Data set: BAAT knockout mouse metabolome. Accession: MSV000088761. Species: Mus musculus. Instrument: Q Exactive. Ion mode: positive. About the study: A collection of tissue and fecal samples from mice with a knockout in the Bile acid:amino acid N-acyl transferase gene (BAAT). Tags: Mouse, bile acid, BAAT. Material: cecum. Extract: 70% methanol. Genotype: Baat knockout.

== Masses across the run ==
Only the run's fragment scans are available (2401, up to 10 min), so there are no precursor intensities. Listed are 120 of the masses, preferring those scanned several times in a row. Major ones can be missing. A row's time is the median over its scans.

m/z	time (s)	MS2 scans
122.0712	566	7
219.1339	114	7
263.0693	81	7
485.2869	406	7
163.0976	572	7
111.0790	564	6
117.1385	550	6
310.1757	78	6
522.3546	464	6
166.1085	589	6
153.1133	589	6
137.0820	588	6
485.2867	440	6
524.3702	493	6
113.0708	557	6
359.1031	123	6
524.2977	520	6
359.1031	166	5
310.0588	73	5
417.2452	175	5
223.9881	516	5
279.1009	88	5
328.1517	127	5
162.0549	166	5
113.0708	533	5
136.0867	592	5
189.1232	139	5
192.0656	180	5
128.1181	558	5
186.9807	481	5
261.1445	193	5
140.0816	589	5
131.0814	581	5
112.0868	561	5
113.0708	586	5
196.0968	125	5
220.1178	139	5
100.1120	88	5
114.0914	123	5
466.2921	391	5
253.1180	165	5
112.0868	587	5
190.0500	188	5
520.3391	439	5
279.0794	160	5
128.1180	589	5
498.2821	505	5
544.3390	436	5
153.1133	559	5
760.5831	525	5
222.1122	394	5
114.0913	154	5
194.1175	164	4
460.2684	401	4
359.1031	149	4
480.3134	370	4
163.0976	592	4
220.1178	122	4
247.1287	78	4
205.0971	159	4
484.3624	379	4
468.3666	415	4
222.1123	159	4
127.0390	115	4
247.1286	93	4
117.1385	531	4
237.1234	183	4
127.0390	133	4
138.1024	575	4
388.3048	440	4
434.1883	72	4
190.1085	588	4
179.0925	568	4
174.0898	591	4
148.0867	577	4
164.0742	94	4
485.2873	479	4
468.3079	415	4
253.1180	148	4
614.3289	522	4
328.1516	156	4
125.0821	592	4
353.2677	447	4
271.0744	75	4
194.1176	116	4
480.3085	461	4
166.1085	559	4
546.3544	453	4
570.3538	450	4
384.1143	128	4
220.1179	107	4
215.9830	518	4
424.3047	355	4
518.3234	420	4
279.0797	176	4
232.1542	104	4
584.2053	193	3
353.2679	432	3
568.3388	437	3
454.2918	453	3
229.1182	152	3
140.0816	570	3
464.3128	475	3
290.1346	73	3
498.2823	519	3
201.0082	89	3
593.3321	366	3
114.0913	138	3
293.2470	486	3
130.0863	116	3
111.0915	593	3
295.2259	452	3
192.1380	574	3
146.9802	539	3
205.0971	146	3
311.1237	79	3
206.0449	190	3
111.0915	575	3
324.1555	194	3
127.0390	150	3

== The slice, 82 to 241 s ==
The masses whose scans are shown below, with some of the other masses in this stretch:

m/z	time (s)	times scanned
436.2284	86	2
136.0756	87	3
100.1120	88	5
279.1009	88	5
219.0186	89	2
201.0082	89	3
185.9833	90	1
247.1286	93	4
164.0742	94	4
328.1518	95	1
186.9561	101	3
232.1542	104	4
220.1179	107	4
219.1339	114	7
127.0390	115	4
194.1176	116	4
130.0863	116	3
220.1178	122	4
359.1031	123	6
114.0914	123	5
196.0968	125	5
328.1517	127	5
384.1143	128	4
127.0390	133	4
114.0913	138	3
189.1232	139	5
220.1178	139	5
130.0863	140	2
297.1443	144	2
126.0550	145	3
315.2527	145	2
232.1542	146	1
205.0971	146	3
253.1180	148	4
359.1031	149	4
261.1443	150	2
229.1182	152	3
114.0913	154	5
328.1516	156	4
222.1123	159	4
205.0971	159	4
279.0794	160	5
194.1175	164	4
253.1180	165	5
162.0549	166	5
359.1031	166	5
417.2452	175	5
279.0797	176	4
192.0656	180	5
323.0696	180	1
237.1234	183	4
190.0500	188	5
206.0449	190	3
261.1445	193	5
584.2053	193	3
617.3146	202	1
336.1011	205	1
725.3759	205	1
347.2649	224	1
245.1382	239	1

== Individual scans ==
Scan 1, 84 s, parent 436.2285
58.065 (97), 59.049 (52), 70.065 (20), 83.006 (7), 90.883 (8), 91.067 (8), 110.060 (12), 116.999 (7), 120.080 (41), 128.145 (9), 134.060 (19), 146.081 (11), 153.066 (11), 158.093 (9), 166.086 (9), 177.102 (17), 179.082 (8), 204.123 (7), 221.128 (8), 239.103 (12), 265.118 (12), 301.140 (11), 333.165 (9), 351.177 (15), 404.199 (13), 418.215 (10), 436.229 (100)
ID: Ion C19H30N7O5+, likely [M+H]+ of C19H29N7O5; structure open. A better scan would help confirm this. (p = 0.79).
Annotated peaks: 436.229: precursor; 351.177: C15H23N6O4+; 301.140: C14H17N6O2+; 265.118: C13H17N2O4+; 221.128: C12H17N2O2+; 179.082: C9H11N2O2+; 177.102: C10H13N2O+; 166.086: C9H12NO2+; 153.066: C7H9N2O2+; 146.081: C6H12NO3+; 134.060: C8H8NO+; 120.080: C8H10N+; 110.060: C6H8NO+; 70.065: C4H8N+; 59.049: C3H7O+; 58.065: C3H8N+

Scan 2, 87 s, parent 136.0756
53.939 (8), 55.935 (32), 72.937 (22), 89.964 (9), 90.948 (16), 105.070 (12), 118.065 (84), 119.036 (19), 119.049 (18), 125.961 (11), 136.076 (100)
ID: Composition C8H10NO+; not identified further. Possibly formed in the source.

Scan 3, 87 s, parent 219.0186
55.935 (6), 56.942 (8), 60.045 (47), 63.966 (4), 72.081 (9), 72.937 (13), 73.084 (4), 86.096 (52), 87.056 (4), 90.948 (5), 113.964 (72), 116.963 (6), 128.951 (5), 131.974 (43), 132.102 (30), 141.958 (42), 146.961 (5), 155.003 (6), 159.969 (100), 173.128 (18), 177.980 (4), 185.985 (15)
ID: Reads as inorganic or metal-containing ion. A better scan would help confirm this. (p = 0.78)

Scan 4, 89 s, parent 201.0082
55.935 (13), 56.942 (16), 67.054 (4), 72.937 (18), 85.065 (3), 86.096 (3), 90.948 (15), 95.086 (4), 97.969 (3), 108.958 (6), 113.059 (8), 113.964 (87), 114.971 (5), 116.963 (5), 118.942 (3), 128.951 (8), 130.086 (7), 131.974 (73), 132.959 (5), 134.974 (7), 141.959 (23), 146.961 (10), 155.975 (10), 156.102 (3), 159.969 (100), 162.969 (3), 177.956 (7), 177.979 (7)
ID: Reads as inorganic or metal-containing ion. (p = 0.80)

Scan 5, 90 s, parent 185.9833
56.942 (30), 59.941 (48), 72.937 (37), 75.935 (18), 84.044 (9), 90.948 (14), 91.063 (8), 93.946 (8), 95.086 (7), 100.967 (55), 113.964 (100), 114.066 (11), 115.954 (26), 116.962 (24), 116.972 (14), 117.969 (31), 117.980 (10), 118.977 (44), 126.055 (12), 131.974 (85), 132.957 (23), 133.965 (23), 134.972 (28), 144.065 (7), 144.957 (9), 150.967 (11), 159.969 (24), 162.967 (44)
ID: Reads as inorganic or metal-containing ion. (p = 0.80)

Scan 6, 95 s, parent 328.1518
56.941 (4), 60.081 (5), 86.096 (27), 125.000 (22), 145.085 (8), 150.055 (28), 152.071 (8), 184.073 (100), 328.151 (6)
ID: Ion C12H27NO7P+, likely [M+H]+ of C12H26NO7P; structure open. (p = 0.85). Class: Glycerophospholipids.
Annotated peaks: 328.151: precursor; 184.073: C5H15NO4P+; 152.071: C8H10NO2+; 150.055: C8H8NO2+; 145.085: C7H13O3+; 125.000: C2H6O4P+; 86.096: C5H12N+; 60.081: C3H10N+

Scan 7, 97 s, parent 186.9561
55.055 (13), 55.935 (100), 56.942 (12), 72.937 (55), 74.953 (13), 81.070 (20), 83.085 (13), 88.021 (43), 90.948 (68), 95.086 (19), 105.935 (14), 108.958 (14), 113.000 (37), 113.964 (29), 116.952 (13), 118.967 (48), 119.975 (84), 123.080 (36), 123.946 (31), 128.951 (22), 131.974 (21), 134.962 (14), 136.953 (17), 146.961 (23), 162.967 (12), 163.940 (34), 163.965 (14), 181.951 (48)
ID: Reads as inorganic or metal-containing ion. (p = 0.80)

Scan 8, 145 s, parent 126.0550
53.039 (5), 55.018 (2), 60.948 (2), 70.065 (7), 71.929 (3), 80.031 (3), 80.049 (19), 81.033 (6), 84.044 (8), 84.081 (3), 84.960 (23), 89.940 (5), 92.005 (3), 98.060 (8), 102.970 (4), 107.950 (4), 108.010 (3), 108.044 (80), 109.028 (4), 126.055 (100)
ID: Composition C6H8NO2+; not identified further. Possibly formed in the source. (p = 1.00).
Annotated peaks: 126.055: precursor; 109.028: C6H5O2+; 108.044: C6H6NO+; 98.060: C5H8NO+; 84.044: C4H6NO+; 81.033: C5H5O+; 80.049: C5H6N+; 70.065: C4H8N+; 53.039: C4H5+

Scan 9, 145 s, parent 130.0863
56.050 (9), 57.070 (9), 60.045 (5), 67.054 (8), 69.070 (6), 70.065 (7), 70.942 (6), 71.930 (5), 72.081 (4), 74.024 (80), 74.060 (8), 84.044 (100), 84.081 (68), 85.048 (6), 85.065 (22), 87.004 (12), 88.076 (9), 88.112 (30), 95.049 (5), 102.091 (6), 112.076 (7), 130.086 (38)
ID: Composition C6H12NO2+; not identified further. (p = 1.00). Class: Carboxylic acids and derivatives. Possibly formed in the source.
Annotated peaks: 130.086: precursor; 112.076: C6H10NO+; 102.091: C5H12NO+; 95.049: C6H7O+; 88.076: C4H10NO+; 85.065: C5H9O+; 84.081: C5H10N+; 84.044: C4H6NO+; 74.060: C3H8NO+; 74.024: C2H4NO2+; 72.081: C4H10N+; 70.065: C4H8N+; 69.070: C5H9+; 67.054: C5H7+; 60.045: C2H6NO+; 57.070: C4H9+; 56.050: C3H6N+

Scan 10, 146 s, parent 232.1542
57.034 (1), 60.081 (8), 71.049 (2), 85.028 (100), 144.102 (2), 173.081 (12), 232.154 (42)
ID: [M]+ of CAR 4:0, C11H22NO4; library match, given at the level the spectrum supports. Class: acylcarnitine.
Annotated peaks: 232.154: precursor; 173.081: C8H13O4+; 144.102: C7H14NO2+; 85.028: C4H5O2+; 71.049: C4H7O+; 60.081: C3H10N+

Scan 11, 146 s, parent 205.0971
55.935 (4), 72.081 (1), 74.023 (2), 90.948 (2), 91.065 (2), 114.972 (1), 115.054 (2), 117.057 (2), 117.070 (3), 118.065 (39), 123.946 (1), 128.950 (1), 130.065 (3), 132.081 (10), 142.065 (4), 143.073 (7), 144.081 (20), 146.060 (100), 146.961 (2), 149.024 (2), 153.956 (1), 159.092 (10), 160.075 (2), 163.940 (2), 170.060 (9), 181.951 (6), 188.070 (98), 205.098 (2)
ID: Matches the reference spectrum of Tryptophan. Formula C11H12N2O2, ion [M+H]+, structure NC(Cc1c[nH]c2ccccc12)C(=O)O. Class: Organoheterocyclic compounds > Indoles and derivatives.
Annotated peaks: 205.098: precursor; 188.070: C11H10NO2+; 170.060: C11H8NO+; 160.075: C10H10NO+; 159.092: C10H11N2+ tryptophan immonium; 146.060: C9H8NO+; 144.081: C10H10N+; 142.065: C10H8N+; 132.081: C9H10N+; 130.065: C9H8N+ indolylmethyl (quinolinium); 118.065: C8H8N+; 117.070: C9H9+; 115.054: C9H7+; 74.023: C2H4NO2+

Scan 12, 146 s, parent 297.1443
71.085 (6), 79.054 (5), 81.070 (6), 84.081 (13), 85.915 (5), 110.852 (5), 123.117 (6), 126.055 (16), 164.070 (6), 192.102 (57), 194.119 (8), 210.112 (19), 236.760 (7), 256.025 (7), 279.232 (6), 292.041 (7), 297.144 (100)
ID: Ion C14H21N2O5+, likely [M+H]+ of C14H20N2O5; structure open. (p = 0.91). Class: Carboxylic acids and derivatives.
Annotated peaks: 297.144: precursor; 210.112: C11H16NO3+; 192.102: C11H14NO2+; 164.070: C9H10NO2+; 126.055: C6H8NO2+; 123.117: C9H15+; 84.081: C5H10N+; 81.070: C6H9+; 79.054: C6H7+; 71.085: C5H11+
Structure candidates for C14H20N2O5 [M+H]+, most likely first: CC(=O)NC(CCCCn1cc(O)c(=O)cc1C)C(=O)O (in silico) (0.07); CC(=O)NC(CCCCNCC(=O)c1ccco1)C(=O)O (in silico) (0.05); CC(=O)NC(CCCCn1ccc(=O)c(O)c1C)C(=O)O (in silico) (0.05); none of these (0.83)

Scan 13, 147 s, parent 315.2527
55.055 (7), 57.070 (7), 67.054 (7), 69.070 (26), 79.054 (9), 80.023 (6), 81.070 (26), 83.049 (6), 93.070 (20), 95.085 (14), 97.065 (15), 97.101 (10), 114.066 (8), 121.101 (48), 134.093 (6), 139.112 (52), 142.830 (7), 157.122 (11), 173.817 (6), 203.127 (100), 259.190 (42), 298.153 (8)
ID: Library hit: Dibutyl sebacate; C18H34O4; [M+H]+; CCCCOC(=O)CCCCCCCCC(=O)OCCCC. Compound class: Fatty Acyls.
Annotated peaks: 259.190: C14H27O4+; 203.127: C10H19O4+; 157.122: C9H17O2+; 139.112: C9H15O+; 121.101: C9H13+; 97.101: C7H13+; 97.065: C6H9O+; 95.085: C7H11+; 93.070: C7H9+; 83.049: C5H7O+; 81.070: C6H9+; 79.054: C6H7+; 69.070: C5H9+; 67.054: C5H7+; 57.070: C4H9+; 55.055: C4H7+

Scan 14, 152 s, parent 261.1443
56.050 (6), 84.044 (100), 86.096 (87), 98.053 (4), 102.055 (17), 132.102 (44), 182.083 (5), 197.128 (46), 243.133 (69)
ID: Ion C11H21N2O5+, likely [M+H]+ of C11H20N2O5; structure open. (p = 0.98). Class: Carboxylic acids and derivatives.
Annotated peaks: 243.133: C11H19N2O4+; 197.128: C10H17N2O2+; 132.102: C6H14NO2+; 102.055: C4H8NO2+; 86.096: C5H12N+; 84.044: C4H6NO+; 56.050: C3H6N+
Structure candidates for C11H20N2O5 [M+H]+, most likely first: glutamylisoleucine, CCC(C)C(NC(=O)C(N)CCC(=O)O)C(=O)O (0.43); Glu-Leu, CC(C)CC(NC(=O)C(N)CCC(=O)O)C(=O)O (0.03); gamma-Glu-Ile, CCC(C)C(NC(=O)CCC(N)C(=O)O)C(=O)O (0.03); none of these (0.51)

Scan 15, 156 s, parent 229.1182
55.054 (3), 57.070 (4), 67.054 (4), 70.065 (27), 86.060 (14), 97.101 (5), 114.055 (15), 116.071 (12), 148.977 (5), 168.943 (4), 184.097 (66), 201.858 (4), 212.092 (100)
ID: Ion C10H17N2O4+, likely [M+H]+ of C10H16N2O4; structure open. (p = 0.98). Class: Carboxylic acids and derivatives.
Annotated peaks: 212.092: C10H14NO4+; 184.097: C9H14NO3+; 116.071: C5H10NO2+; 114.055: C5H8NO2+; 97.101: C7H13+; 86.060: C4H8NO+; 70.065: C4H8N+; 67.054: C5H7+; 57.070: C4H9+
Structure candidates for C10H16N2O4 [M+H]+, most likely first: NC(=O)CCCC(=O)N1CCCC1C(=O)O (in silico) (0.21); none of these (0.79)

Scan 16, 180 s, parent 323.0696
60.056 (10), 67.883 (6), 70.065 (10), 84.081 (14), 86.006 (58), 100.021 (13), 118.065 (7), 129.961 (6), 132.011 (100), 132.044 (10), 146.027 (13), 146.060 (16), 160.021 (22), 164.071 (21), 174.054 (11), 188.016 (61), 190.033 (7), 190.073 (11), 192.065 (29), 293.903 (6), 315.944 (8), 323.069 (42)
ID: Composition C14H15N2O5S+; not identified further. (p = 0.91). Class: Carboxylic acids and derivatives.
Annotated peaks: 323.069: precursor; 192.065: C10H10NO3+; 190.073: C10H10N2O2+•; 190.033: C10H8NOS+; 188.016: C10H6NOS+; 174.054: C10H8NO2+; 164.071: C9H10NO2+; 160.021: C9H6NS+; 146.060: C9H8NO+; 146.027: C5H8NO2S+; 132.044: C8H6NO+; 132.011: C4H6NO2S+; 118.065: C8H8N+; 100.021: C4H6NS+; 86.006: C3H4NS+; 84.081: C5H10N+; 70.065: C4H8N+

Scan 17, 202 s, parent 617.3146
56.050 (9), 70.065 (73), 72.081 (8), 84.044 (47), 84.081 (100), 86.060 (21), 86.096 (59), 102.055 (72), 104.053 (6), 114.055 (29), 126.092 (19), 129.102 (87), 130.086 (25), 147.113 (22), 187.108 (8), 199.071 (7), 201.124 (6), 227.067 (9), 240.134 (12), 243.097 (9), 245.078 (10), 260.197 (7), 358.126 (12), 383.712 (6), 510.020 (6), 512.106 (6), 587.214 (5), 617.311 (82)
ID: Ion C26H45N6O11+, likely [M+H]+ of C26H44N6O11; structure open. (p = 0.92). Class: Polypeptides.
Annotated peaks: 617.311: precursor; 358.126: C16H22O9+•; 260.197: C12H26N3O3+; 243.097: C10H15N2O5+; 240.134: C11H18N3O3+; 201.124: C9H17N2O3+; 199.071: C8H11N2O4+; 187.108: C8H15N2O3+; 147.113: C6H15N2O2+; 130.086: C6H12NO2+; 129.102: C6H13N2O+; 126.092: C7H12NO+; 114.055: C5H8NO2+; 102.055: C4H8NO2+; 86.096: C5H12N+; 86.060: C4H8NO+; 84.081: C5H10N+; 84.044: C4H6NO+; 72.081: C4H10N+; 70.065: C4H8N+; 56.050: C3H6N+
Structure candidates for C26H44N6O11 [M+H]+, most likely first: CCC(C)C(NC(=O)C(CC(=O)O)NC(=O)C(CCC(=O)O)NC(=O)C(C)NC(C)=O)C(=O)NC(CCCCN)C(=O)O (in silico) (0.17); none of these (0.83)

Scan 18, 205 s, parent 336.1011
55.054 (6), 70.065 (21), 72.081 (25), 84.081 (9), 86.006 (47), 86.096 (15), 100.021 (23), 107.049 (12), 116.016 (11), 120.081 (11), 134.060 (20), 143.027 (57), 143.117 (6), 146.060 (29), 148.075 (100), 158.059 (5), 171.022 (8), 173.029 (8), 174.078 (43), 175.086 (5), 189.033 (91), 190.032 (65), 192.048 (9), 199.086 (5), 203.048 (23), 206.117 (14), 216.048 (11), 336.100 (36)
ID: Ion C15H18N3O4S+, likely [M+H]+ of C15H17N3O4S; structure open. (p = 0.94). Class: Carboxylic acids and derivatives.
Annotated peaks: 336.100: precursor; 216.048: C12H10NOS+; 206.117: C12H16NO2+; 203.048: C7H11N2O3S+; 199.086: C12H11N2O+; 192.048: C10H10NOS+; 190.032: C10H8NOS+; 175.086: C10H11N2O+; 174.078: C10H10N2O+•; 158.059: C10H8NO+; 148.075: C9H10NO+; 146.060: C9H8NO+; 143.027: C5H7N2OS+; 134.060: C8H8NO+; 120.081: C8H10N+; 116.016: C4H6NOS+; 107.049: C7H7O+; 100.021: C4H6NS+; 86.096: C5H12N+; 86.006: C3H4NS+; 84.081: C5H10N+; 72.081: C4H10N+; 70.065: C4H8N+; 55.054: C4H7+
Structure candidates for C15H17N3O4S [M+H]+, most likely first: O=C(O)CNC(=O)C1CSC(Cc2c[nH]c3ccc(O)cc23)N1 (in silico) (0.23); none of these (0.77)

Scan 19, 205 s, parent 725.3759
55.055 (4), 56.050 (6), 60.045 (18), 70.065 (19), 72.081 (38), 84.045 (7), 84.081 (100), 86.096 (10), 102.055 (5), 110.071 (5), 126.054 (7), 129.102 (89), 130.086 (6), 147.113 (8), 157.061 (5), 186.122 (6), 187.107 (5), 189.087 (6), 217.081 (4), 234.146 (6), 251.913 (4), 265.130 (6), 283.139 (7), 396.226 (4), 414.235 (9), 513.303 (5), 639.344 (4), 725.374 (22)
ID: Small ions: 147.113 C6H15N2O2+, 130.086 C6H12NO2+, 129.102 C6H13N2O+, 102.055 C4H8NO2+, 86.096 C5H12N+, 84.081 C5H10N+, 84.045 C4H6NO+, 72.081 C4H10N+, 70.065 C4H8N+, 60.045 C2H6NO+, 56.050 C3H6N+. Commonly read as 84.081 (lysine or pipecolate immonium), 70.065 (proline immonium), though other structures fit.

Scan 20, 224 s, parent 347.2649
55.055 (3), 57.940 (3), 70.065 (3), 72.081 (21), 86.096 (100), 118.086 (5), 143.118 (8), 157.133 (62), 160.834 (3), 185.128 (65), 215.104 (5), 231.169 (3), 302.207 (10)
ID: Composition C16H35N4O4+; not identified further. (p = 0.95).
Annotated peaks: 302.207: C14H28N3O4+; 185.128: C9H17N2O2+; 157.133: C8H17N2O+; 143.118: C7H15N2O+; 118.086: C5H12NO2+; 86.096: C5H12N+; 72.081: C4H10N+

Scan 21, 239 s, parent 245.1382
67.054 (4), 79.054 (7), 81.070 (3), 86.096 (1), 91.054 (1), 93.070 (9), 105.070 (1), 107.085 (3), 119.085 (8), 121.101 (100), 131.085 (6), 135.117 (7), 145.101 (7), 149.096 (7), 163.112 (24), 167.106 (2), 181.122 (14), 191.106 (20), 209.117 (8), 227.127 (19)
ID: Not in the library, but it fragments like Hydroxysebacic acid (O=C(O)CCCCCCC(O)CC(=O)O) offset by +26.0157 = +C2H2. Likely C12H20O5, observed as [M+H]+. Treat the relationship as a lead only.
Annotated peaks: 227.127: C12H19O4+; 209.117: C12H17O3+; 191.106: C12H15O2+; 181.122: C11H17O2+; 163.112: C11H15O+; 149.096: C10H13O+; 145.101: C11H13+; 135.117: C10H15+; 121.101: C9H13+; 119.085: C9H11+; 105.070: C8H9+; 93.070: C7H9+; 91.054: C7H7+; 79.054: C6H7+; 67.054: C5H7+

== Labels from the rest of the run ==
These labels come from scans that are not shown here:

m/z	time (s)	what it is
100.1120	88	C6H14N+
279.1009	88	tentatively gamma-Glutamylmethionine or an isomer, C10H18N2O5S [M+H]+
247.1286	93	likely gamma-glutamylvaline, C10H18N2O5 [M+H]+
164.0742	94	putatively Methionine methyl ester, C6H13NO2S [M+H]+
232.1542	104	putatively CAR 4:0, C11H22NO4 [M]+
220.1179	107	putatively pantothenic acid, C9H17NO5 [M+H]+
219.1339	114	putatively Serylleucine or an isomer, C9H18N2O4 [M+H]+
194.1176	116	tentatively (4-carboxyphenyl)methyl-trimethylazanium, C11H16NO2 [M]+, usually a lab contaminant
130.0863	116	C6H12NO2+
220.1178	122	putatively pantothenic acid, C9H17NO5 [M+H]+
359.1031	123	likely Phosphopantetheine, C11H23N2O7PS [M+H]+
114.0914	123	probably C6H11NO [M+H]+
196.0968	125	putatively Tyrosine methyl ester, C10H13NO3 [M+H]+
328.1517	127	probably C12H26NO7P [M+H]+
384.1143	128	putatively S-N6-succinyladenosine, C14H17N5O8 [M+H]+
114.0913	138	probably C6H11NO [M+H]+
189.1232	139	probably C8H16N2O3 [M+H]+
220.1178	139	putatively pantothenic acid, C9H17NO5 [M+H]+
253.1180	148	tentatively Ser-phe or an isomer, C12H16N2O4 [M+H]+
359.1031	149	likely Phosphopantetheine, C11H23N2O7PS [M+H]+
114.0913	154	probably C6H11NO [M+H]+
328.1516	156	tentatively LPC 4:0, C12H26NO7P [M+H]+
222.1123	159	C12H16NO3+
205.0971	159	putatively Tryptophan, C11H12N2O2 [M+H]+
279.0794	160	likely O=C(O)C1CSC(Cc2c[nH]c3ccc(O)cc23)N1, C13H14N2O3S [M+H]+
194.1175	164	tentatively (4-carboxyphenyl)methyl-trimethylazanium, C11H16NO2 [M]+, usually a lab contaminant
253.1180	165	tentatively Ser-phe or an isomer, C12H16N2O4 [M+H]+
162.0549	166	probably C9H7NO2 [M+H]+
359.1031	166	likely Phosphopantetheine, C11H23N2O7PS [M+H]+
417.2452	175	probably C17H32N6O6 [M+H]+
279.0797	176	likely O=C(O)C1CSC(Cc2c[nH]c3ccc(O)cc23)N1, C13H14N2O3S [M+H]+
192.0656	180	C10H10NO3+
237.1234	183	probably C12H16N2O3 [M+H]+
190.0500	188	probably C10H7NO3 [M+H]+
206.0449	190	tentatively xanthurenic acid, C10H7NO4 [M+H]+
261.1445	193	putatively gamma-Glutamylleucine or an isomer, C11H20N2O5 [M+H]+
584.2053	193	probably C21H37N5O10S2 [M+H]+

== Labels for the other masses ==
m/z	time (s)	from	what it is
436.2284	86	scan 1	probably C19H29N7O5 [M+H]+
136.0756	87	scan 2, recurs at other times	probably C8H10NO+ (perhaps background, or a peak's tail)
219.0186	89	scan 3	probably an inorganic or metal-containing ion
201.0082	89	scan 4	probably an inorganic or metal-containing ion
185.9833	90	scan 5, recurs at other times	probably an inorganic or metal-containing ion (perhaps background, or a peak's tail)
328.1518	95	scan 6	probably C12H26NO7P [M+H]+
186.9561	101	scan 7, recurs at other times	probably an inorganic or metal-containing ion (perhaps background, or a peak's tail)
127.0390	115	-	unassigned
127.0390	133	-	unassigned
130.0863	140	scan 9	C6H12NO2+
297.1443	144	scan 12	probably C14H20N2O5 [M+H]+
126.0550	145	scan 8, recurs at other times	C6H8NO2+ (perhaps background, or a peak's tail)
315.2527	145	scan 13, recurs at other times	putatively Dibutyl sebacate, C18H34O4 [M+H]+, usually a lab contaminant (perhaps background, or a peak's tail)
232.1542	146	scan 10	putatively CAR 4:0, C11H22NO4 [M]+
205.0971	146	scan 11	putatively Tryptophan, C11H12N2O2 [M+H]+
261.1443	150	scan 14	probably C11H20N2O5 [M+H]+
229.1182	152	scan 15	probably C10H16N2O4 [M+H]+
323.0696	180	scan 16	C14H15N2O5S+
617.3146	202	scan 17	probably C26H44N6O11 [M+H]+
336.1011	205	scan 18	probably C15H17N3O4S [M+H]+
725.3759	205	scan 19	unassigned
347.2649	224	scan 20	C16H35N4O4+
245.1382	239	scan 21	probably C12H20O5 [M+H]+